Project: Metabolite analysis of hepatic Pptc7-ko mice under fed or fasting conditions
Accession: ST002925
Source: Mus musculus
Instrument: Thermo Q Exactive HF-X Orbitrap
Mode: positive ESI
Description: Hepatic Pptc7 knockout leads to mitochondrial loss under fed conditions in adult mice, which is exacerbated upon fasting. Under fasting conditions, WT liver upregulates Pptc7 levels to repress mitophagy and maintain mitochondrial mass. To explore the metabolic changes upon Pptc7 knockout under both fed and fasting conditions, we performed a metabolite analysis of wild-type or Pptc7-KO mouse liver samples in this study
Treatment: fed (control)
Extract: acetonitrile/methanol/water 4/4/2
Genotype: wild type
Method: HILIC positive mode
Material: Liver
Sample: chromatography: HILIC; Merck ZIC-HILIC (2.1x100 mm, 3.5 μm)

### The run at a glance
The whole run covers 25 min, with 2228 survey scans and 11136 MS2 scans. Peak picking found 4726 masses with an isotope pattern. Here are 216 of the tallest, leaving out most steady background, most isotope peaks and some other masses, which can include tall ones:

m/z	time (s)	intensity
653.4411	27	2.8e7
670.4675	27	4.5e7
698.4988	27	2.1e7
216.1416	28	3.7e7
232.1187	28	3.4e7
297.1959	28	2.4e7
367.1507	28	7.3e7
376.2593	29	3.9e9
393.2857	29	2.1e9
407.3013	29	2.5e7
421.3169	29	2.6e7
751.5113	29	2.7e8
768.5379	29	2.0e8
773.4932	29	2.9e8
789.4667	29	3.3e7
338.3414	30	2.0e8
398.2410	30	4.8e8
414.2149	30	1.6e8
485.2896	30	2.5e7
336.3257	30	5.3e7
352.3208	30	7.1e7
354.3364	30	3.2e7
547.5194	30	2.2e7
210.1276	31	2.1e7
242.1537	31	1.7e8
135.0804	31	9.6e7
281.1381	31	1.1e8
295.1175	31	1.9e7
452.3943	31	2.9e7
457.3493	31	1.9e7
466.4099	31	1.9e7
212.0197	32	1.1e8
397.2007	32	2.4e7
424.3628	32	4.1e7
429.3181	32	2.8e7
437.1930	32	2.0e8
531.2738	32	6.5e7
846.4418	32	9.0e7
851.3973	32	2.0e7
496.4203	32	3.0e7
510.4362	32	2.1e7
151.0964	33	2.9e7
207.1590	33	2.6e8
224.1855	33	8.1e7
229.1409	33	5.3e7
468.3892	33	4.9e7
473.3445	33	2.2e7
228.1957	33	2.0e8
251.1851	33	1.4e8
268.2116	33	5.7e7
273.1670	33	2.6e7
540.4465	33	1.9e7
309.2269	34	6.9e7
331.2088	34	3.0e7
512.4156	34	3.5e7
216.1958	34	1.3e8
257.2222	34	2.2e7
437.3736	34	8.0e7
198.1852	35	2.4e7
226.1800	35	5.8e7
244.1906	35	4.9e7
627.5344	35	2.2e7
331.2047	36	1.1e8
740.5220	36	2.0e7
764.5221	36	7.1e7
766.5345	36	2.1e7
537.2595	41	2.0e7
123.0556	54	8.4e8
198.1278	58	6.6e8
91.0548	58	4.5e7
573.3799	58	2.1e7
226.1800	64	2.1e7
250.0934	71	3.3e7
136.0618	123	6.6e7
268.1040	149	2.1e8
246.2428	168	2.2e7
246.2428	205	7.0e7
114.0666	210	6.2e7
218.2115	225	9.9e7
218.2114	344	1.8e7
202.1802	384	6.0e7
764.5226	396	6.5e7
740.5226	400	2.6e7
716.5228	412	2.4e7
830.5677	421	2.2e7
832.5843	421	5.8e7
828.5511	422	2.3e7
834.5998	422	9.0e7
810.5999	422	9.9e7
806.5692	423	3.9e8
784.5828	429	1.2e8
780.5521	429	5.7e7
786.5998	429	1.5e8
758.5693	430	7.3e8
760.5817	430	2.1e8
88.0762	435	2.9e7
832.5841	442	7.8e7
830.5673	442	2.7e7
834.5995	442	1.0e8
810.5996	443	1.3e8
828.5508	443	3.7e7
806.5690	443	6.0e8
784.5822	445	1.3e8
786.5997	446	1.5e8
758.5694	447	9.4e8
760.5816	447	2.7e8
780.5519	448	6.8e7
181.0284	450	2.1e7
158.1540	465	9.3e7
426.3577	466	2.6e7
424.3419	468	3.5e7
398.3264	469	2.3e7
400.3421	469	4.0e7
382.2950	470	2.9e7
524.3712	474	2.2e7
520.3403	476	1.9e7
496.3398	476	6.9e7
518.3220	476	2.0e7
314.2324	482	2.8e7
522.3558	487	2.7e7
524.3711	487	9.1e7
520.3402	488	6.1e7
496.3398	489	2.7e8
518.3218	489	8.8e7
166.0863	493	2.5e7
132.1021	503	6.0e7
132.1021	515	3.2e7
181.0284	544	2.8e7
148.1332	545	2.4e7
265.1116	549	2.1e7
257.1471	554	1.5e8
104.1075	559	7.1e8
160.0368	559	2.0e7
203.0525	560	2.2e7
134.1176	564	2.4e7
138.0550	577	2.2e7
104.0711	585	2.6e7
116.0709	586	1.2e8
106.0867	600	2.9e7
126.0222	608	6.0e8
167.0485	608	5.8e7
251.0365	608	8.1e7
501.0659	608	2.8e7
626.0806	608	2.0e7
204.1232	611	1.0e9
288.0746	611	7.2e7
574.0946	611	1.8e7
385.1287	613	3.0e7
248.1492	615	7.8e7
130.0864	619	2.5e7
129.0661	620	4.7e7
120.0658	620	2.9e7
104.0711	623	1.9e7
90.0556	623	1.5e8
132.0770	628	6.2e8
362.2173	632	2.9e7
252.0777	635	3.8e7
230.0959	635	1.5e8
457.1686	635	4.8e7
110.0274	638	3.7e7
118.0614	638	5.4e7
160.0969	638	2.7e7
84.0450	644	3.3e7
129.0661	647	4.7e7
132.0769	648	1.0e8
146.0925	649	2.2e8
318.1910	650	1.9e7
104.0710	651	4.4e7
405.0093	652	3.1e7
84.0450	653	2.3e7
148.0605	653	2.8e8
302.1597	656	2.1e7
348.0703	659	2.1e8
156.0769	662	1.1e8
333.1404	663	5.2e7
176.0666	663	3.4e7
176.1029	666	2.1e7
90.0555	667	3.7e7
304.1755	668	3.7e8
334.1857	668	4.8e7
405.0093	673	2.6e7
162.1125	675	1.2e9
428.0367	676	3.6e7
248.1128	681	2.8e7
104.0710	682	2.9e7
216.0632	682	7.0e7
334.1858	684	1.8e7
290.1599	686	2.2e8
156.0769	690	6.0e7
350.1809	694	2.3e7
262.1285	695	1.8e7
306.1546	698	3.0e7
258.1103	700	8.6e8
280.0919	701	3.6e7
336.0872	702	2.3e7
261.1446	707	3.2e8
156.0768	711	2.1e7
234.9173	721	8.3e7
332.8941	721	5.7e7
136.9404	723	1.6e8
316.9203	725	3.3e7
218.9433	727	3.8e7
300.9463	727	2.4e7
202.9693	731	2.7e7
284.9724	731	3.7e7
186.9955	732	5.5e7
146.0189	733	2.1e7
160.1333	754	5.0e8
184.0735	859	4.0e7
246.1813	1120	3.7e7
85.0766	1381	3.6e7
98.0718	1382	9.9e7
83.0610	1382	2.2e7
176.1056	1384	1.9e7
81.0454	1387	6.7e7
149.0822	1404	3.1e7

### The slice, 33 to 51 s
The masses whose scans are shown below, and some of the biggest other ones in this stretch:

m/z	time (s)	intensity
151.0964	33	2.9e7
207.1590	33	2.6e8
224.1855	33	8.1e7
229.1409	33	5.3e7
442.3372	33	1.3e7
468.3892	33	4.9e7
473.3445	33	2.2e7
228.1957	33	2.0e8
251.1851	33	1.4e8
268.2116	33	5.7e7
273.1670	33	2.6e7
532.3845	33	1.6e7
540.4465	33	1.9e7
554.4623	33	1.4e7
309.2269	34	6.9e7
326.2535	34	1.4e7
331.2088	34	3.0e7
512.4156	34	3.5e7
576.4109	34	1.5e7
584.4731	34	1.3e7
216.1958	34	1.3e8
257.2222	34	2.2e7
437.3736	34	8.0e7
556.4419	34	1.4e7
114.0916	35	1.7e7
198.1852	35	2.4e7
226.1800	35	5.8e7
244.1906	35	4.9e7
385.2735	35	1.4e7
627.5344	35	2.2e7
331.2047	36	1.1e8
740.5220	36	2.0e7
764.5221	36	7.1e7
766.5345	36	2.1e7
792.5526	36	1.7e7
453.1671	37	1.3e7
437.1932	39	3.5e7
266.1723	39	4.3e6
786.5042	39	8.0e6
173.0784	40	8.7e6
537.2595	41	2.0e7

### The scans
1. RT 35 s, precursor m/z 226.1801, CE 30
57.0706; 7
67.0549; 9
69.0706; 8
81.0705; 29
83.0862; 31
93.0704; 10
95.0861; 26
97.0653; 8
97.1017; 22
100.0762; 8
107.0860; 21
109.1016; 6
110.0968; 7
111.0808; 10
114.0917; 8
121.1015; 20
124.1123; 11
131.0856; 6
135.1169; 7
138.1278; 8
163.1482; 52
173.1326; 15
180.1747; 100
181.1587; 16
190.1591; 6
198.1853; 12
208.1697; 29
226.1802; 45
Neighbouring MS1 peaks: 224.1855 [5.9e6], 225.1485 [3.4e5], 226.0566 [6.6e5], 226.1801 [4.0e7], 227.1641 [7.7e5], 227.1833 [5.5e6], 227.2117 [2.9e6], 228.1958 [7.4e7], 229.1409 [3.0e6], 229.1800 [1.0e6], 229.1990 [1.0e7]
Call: Ion formula C13H24NO2+; adduct and structure open.
Fragment ions:
- 226.1802: C13H24NO2+ precursor
- 208.1697: C13H22NO+ (H2O lost)
- 198.1853: C12H24NO+ (CO lost)
- 190.1591: C13H20N+ (2 H2O lost)
- 181.1587: C12H21O+ (CH3NO lost)
- 180.1747: C12H22N+ (CH2O2 lost)
- 173.1326: C13H17+ (2 H2O + NH3 lost)
- 163.1482: C12H19+ (CH5NO2 lost)
- 138.1278: C9H16N+ (C4H8O2 lost)
- 135.1169: C10H15+ (C3H9NO2 lost)
- 131.0856: C10H11+
- 124.1123: C8H14N+ (C5H10O2 lost)
- 121.1015: C9H13+ (C4H11NO2 lost)
- 114.0917: C6H12NO+ (C7H12O lost)
- 111.0808: C7H11O+ (C6H13NO lost)
- 110.0968: C7H12N+ (C6H12O2 lost)
- 109.1016: C8H13+ (C5H11NO2 lost)
- 107.0860: C8H11+ (C5H13NO2 lost)
- 100.0762: C5H10NO+ (C8H14O lost)
- 97.1017: C7H13+ (C6H11NO2 lost)
- 97.0653: C6H9O+ (C7H15NO lost)
- 95.0861: C7H11+ (C6H13NO2 lost)
- 93.0704: C7H9+ (C6H15NO2 lost)
- 83.0862: C6H11+ (C7H13NO2 lost)
- 81.0705: C6H9+ (C7H15NO2 lost)
- 69.0706: C5H9+ (C8H15NO2 lost)
- 67.0549: C5H7+ (C8H17NO2 lost)
- 57.0706: C4H9+ (C9H15NO2 lost)

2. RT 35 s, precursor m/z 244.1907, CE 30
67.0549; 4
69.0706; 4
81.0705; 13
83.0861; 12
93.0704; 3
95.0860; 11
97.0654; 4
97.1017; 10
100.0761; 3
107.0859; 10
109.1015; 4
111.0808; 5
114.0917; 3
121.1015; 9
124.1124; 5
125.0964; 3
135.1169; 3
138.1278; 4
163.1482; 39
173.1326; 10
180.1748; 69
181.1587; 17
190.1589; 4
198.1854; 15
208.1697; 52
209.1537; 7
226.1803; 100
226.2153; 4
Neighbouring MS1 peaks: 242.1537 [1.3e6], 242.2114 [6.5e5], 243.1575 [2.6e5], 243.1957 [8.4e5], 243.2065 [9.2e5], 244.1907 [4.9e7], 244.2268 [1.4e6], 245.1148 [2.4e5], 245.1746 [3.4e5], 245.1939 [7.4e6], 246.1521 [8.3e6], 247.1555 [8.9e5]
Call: C13H26NO3+; most likely C13H25NO3 as [M+H]+. No structure assigned. Likely class: Fatty Acyls.
Ranked candidates for C13H25NO3 [M+H]+:
- 0.21 13-amino-13-oxotridecanoic acid, NC(=O)CCCCCCCCCCCC(=O)O (in silico)
- 0.79 other
Fragment ions:
- 226.1803: C13H24NO2+ (H2O lost)
- 209.1537: C13H21O2+ (H2O + NH3 lost)
- 208.1697: C13H22NO+ (2 H2O lost)
- 198.1854: C12H24NO+ (CH2O2 lost)
- 190.1589: C13H20N+ (3 H2O lost)
- 181.1587: C12H21O+ (CH5NO2 lost)
- 180.1748: C12H22N+ (CH2O2 + H2O lost)
- 173.1326: C13H17+
- 163.1482: C12H19+
- 124.1124: C8H14N+ (C5H12O3 lost)
- 121.1015: C9H13+
- 111.0808: C7H11O+ (C6H15NO2 lost)
- 107.0859: C8H11+
- 97.1017: C7H13+ (C6H13NO3 lost)
- 97.0654: C6H9O+ (C7H17NO2 lost)
- 95.0860: C7H11+ (C6H15NO3 lost)
- 83.0861: C6H11+ (C7H15NO3 lost)
- 81.0705: C6H9+ (C7H17NO3 lost)

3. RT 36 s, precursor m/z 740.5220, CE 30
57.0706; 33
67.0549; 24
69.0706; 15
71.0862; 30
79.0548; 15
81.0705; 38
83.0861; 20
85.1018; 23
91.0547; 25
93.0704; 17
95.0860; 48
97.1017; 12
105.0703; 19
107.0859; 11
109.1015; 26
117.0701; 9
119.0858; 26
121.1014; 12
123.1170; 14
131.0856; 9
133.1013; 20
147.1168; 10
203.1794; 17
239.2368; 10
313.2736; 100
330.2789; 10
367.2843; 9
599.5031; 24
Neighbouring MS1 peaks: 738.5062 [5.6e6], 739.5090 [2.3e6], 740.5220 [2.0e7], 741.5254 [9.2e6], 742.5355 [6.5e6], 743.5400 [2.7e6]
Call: Ion formula C41H75NO8P+; adduct and structure open. Likely class: Glycerophospholipids.
Fragment ions:
- 203.1794: C15H23+
- 147.1168: C11H15+
- 133.1013: C10H13+
- 131.0856: C10H11+
- 123.1170: C9H15+
- 121.1014: C9H13+
- 119.0858: C9H11+
- 117.0701: C9H9+
- 109.1015: C8H13+
- 107.0859: C8H11+
- 105.0703: C8H9+
- 97.1017: C7H13+
- 95.0860: C7H11+
- 93.0704: C7H9+
- 91.0547: C7H7+
- 85.1018: C6H13+
- 83.0861: C6H11+
- 81.0705: C6H9+
- 79.0548: C6H7+
- 71.0862: C5H11+
- 69.0706: C5H9+
- 67.0549: C5H7+
- 57.0706: C4H9+

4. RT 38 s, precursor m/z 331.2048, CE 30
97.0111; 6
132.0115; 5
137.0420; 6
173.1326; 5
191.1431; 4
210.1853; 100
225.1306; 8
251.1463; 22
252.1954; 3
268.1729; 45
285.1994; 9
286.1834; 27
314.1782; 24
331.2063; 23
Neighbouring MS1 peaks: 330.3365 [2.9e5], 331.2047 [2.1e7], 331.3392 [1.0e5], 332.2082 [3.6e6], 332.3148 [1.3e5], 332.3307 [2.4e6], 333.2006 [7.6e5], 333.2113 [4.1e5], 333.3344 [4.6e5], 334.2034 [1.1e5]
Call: Ion formula C16H31N2O3S+; adduct and structure open.

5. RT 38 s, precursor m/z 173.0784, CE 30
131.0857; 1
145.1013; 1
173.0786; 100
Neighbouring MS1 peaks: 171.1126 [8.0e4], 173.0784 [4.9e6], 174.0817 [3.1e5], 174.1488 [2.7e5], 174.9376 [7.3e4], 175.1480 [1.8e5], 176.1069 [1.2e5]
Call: Ion formula C6H14NaO4+; adduct and structure open. Another ion of the same compound would help confirm this.

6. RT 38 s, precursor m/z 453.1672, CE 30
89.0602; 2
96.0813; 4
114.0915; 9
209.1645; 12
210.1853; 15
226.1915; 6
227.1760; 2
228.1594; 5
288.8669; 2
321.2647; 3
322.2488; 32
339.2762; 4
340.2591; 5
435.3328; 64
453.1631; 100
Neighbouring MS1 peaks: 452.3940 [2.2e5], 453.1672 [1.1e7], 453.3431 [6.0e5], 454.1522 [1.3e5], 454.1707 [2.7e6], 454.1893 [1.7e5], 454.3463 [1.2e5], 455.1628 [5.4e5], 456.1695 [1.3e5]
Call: Small ions: 114.0915 C6H12NO+, 96.0813 C6H10N+.

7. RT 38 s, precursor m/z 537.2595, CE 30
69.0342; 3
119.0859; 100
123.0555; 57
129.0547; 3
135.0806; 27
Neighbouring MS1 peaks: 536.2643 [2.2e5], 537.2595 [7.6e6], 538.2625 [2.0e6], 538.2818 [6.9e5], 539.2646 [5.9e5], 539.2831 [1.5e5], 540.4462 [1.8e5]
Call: Candidate ion formulas, none certain: C30H37N2O7+ 0.84. If C30H37N2O7+: fragment formulas: 135.0806 C9H11O+, 123.0555 C6H7N2O+, 119.0859 C9H11+.

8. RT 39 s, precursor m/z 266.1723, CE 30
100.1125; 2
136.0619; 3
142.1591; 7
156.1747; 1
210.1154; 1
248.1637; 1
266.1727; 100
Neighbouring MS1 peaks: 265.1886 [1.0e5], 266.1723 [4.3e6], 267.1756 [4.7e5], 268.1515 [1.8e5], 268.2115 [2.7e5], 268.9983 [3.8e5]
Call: Ion formula probably C13H25NNaO3+. Another ion of the same compound would help confirm this.
Fragment ions:
- 266.1727: C13H25NNaO3+ precursor
- 248.1637: C13H23NNaO2+ (H2O lost)
- 156.1747: C10H22N+ (C3H3NaO3 lost)
- 142.1591: C9H20N+ (C4H5NaO3 lost)
- 100.1125: C6H14N+ (C7H11NaO3 lost)

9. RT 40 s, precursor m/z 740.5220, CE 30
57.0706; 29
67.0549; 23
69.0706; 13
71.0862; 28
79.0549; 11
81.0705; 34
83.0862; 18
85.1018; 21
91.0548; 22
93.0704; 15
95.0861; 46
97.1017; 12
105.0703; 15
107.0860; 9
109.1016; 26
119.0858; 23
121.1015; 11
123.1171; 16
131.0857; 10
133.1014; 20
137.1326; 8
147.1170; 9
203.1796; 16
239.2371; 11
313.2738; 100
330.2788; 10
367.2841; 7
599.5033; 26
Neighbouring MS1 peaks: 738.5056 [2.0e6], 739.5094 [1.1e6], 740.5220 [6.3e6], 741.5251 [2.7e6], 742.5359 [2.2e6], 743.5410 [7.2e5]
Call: Ion formula C41H75NO8P+; adduct and structure open. Likely class: Glycerophospholipids.
Fragment ions:
- 239.2371: C16H31O+
- 203.1796: C15H23+
- 147.1170: C11H15+
- 137.1326: C10H17+
- 133.1014: C10H13+
- 131.0857: C10H11+
- 123.1171: C9H15+
- 121.1015: C9H13+
- 119.0858: C9H11+
- 109.1016: C8H13+
- 107.0860: C8H11+
- 105.0703: C8H9+
- 97.1017: C7H13+
- 95.0861: C7H11+
- 93.0704: C7H9+
- 91.0548: C7H7+
- 85.1018: C6H13+
- 83.0862: C6H11+
- 81.0705: C6H9+
- 79.0549: C6H7+
- 71.0862: C5H11+
- 69.0706: C5H9+
- 67.0549: C5H7+
- 57.0706: C4H9+

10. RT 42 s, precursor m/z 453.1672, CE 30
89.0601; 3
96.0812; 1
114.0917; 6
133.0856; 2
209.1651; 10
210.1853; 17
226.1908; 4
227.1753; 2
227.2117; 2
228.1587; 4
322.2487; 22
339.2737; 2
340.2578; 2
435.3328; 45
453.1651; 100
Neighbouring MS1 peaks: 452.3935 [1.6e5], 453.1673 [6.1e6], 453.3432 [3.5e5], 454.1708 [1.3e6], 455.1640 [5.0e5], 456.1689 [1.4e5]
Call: Small ions: 114.0917 C6H12NO+, 89.0601 C4H9O2+.

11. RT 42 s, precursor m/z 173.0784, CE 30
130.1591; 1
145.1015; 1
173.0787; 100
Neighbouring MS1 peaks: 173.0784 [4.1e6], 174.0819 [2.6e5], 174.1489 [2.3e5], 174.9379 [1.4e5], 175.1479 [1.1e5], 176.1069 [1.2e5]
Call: Ion formula C6H14NaO4+; adduct and structure open. Another ion of the same compound would help confirm this.

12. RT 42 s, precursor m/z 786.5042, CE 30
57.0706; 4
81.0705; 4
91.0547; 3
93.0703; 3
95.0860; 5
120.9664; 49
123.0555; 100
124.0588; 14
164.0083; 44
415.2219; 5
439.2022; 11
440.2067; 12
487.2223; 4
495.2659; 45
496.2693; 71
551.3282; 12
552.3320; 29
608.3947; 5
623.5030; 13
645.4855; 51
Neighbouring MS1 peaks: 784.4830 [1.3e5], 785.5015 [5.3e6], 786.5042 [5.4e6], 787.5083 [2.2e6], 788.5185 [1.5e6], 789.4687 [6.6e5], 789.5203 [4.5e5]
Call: Ion formula probably C43H74NNaO8P+.

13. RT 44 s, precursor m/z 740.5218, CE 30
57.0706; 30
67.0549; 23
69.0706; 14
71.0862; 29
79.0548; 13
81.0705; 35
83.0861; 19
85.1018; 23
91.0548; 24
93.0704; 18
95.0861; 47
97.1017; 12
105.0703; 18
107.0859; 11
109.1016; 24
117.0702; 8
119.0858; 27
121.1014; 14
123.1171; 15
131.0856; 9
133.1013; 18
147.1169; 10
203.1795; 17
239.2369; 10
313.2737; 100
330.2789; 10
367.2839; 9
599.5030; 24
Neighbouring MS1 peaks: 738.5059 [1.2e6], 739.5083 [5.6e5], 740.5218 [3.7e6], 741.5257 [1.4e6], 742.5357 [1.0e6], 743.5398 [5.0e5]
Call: Ion formula C41H75NO8P+; adduct and structure open. Likely class: Glycerophospholipids.
Fragment ions:
- 239.2369: C16H31O+
- 203.1795: C15H23+
- 147.1169: C11H15+
- 133.1013: C10H13+
- 131.0856: C10H11+
- 123.1171: C9H15+
- 121.1014: C9H13+
- 119.0858: C9H11+
- 117.0702: C9H9+
- 109.1016: C8H13+
- 107.0859: C8H11+
- 105.0703: C8H9+
- 97.1017: C7H13+
- 95.0861: C7H11+
- 93.0704: C7H9+
- 91.0548: C7H7+
- 85.1018: C6H13+
- 83.0861: C6H11+
- 81.0705: C6H9+
- 79.0548: C6H7+
- 71.0862: C5H11+
- 69.0706: C5H9+
- 67.0549: C5H7+
- 57.0706: C4H9+

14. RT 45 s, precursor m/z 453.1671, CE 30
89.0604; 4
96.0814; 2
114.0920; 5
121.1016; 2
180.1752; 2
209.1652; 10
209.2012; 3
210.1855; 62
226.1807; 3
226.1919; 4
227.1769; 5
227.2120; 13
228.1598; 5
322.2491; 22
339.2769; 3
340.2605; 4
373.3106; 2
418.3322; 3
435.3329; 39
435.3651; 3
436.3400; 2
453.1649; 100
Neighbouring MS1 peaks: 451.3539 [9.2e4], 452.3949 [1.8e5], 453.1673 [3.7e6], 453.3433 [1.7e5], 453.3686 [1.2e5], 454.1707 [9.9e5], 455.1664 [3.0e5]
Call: Small ions: 114.0920 C6H12NO+, 89.0604 C4H9O2+.

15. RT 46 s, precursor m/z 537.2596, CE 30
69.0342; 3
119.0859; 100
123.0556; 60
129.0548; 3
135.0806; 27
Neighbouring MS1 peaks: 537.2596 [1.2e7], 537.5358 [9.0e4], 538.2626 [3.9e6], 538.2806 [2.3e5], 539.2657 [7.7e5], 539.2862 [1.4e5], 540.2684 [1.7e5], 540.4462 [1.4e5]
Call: Candidate ion formulas, none certain: C30H37N2O7+ 0.79. If C30H37N2O7+: assigned ions: 135.0806 C9H11O+, 123.0556 C6H7N2O+, 119.0859 C9H11+.

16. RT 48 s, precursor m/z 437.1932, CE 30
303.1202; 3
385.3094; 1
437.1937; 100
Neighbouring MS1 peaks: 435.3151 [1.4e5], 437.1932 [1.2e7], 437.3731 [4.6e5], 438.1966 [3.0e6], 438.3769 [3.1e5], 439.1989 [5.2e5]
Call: Ion formula probably C24H30NaO6+. A better scan would help confirm this.

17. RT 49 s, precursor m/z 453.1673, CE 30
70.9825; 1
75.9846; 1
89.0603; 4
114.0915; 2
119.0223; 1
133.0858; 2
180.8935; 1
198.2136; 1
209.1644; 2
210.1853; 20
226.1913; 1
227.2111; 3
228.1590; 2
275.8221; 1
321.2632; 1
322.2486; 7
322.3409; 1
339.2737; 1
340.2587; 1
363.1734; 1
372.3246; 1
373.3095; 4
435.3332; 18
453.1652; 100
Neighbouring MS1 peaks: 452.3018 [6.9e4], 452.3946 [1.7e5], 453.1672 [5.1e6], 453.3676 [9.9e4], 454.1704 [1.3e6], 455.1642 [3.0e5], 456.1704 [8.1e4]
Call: Small ions: 114.0915 C6H12NO+, 89.0603 C4H9O2+. Possible markers: 89.0603 (polyethylene glycol unit).

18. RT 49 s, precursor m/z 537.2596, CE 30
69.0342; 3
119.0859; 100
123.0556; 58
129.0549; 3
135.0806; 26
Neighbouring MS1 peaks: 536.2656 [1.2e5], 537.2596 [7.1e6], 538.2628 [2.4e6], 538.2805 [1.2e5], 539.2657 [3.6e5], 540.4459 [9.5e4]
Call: Candidate ion formulas, none certain: C30H37N2O7+ 0.80. If C30H37N2O7+: fragments: 135.0806 C9H11O+, 123.0556 C6H7N2O+, 119.0859 C9H11+.

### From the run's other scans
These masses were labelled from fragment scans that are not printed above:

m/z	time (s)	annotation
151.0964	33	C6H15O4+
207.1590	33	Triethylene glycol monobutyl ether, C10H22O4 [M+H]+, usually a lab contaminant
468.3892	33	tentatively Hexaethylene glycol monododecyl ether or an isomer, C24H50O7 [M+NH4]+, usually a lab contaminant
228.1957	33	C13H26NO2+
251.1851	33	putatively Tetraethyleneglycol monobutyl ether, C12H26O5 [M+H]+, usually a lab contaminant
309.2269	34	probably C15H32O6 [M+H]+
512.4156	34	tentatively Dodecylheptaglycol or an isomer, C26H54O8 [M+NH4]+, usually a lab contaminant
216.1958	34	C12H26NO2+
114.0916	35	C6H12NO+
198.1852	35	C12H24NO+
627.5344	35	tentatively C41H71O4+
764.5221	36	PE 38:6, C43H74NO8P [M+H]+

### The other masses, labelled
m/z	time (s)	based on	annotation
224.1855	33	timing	probably [M+NH4]+ of the molecule that gives 207.1590 (Triethylene glycol monobutyl ether), usually a lab contaminant
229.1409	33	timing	probably [M+Na]+ of the molecule that gives 207.1590 (Triethylene glycol monobutyl ether), usually a lab contaminant
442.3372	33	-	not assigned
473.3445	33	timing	probably [M+Na]+ of the molecule that gives 468.3892 (tentatively Hexaethylene glycol monododecyl ether or an isomer), usually a lab contaminant
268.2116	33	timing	probably [M+NH4]+ of the molecule that gives 251.1851 (putatively Tetraethyleneglycol monobutyl ether), usually a lab contaminant
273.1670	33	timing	probably [M+Na]+ of the molecule that gives 251.1851 (putatively Tetraethyleneglycol monobutyl ether), usually a lab contaminant
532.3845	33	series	likely a PEG-type polymer or detergent, one of a series 44.026 Da apart in neutral mass
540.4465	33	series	likely a PEG-type polymer or detergent, one of a series 44.026 Da apart in neutral mass
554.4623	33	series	likely a PEG-type polymer or detergent, one of a series 44.026 Da apart in neutral mass
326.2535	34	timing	probably [M+NH4]+ of the molecule that gives 309.2269 (C15H32O6)
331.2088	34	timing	probably [M+Na]+ of the molecule that gives 309.2269 (C15H32O6)
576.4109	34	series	likely a PEG-type polymer or detergent, one of a series 44.026 Da apart in neutral mass
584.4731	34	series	likely a PEG-type polymer or detergent, one of a series 44.026 Da apart in neutral mass
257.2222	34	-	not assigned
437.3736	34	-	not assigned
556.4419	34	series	likely a PEG-type polymer or detergent, one of a series 44.026 Da apart in neutral mass
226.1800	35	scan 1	C13H24NO2+
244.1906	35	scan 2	probably C13H25NO3 [M+H]+
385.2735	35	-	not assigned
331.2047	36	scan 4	probably C16H31N2O3S+
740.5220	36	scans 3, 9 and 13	C41H75NO8P+
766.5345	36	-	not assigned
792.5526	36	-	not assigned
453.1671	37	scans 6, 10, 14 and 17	not assigned
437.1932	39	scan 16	tentatively C24H30NaO6+
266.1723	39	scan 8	tentatively C13H25NNaO3+
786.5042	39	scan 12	tentatively C43H74NNaO8P+
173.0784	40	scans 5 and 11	probably C6H14NaO4+
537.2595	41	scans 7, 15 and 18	not assigned

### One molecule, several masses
- At 33 s, 3 masses probably come from one molecule, Triethylene glycol monobutyl ether (C10H22O4), usually a lab contaminant: 207.1590 [M+H]+, 229.1409 [M+Na]+ and 224.1855 [M+NH4]+.
- At 33 s, 2 masses probably come from one molecule, tentatively Hexaethylene glycol monododecyl ether or an isomer (C24H50O7), usually a lab contaminant: 468.3892 [M+NH4]+ and 473.3445 [M+Na]+.
- At 33 s, 3 masses probably come from one molecule, putatively Tetraethyleneglycol monobutyl ether (C12H26O5), usually a lab contaminant: 251.1851 [M+H]+, 273.1670 [M+Na]+ and 268.2116 [M+NH4]+.
- At 34 s, 3 masses probably come from one molecule, C15H32O6: 309.2269 [M+H]+, 331.2088 [M+Na]+ and 326.2535 [M+NH4]+.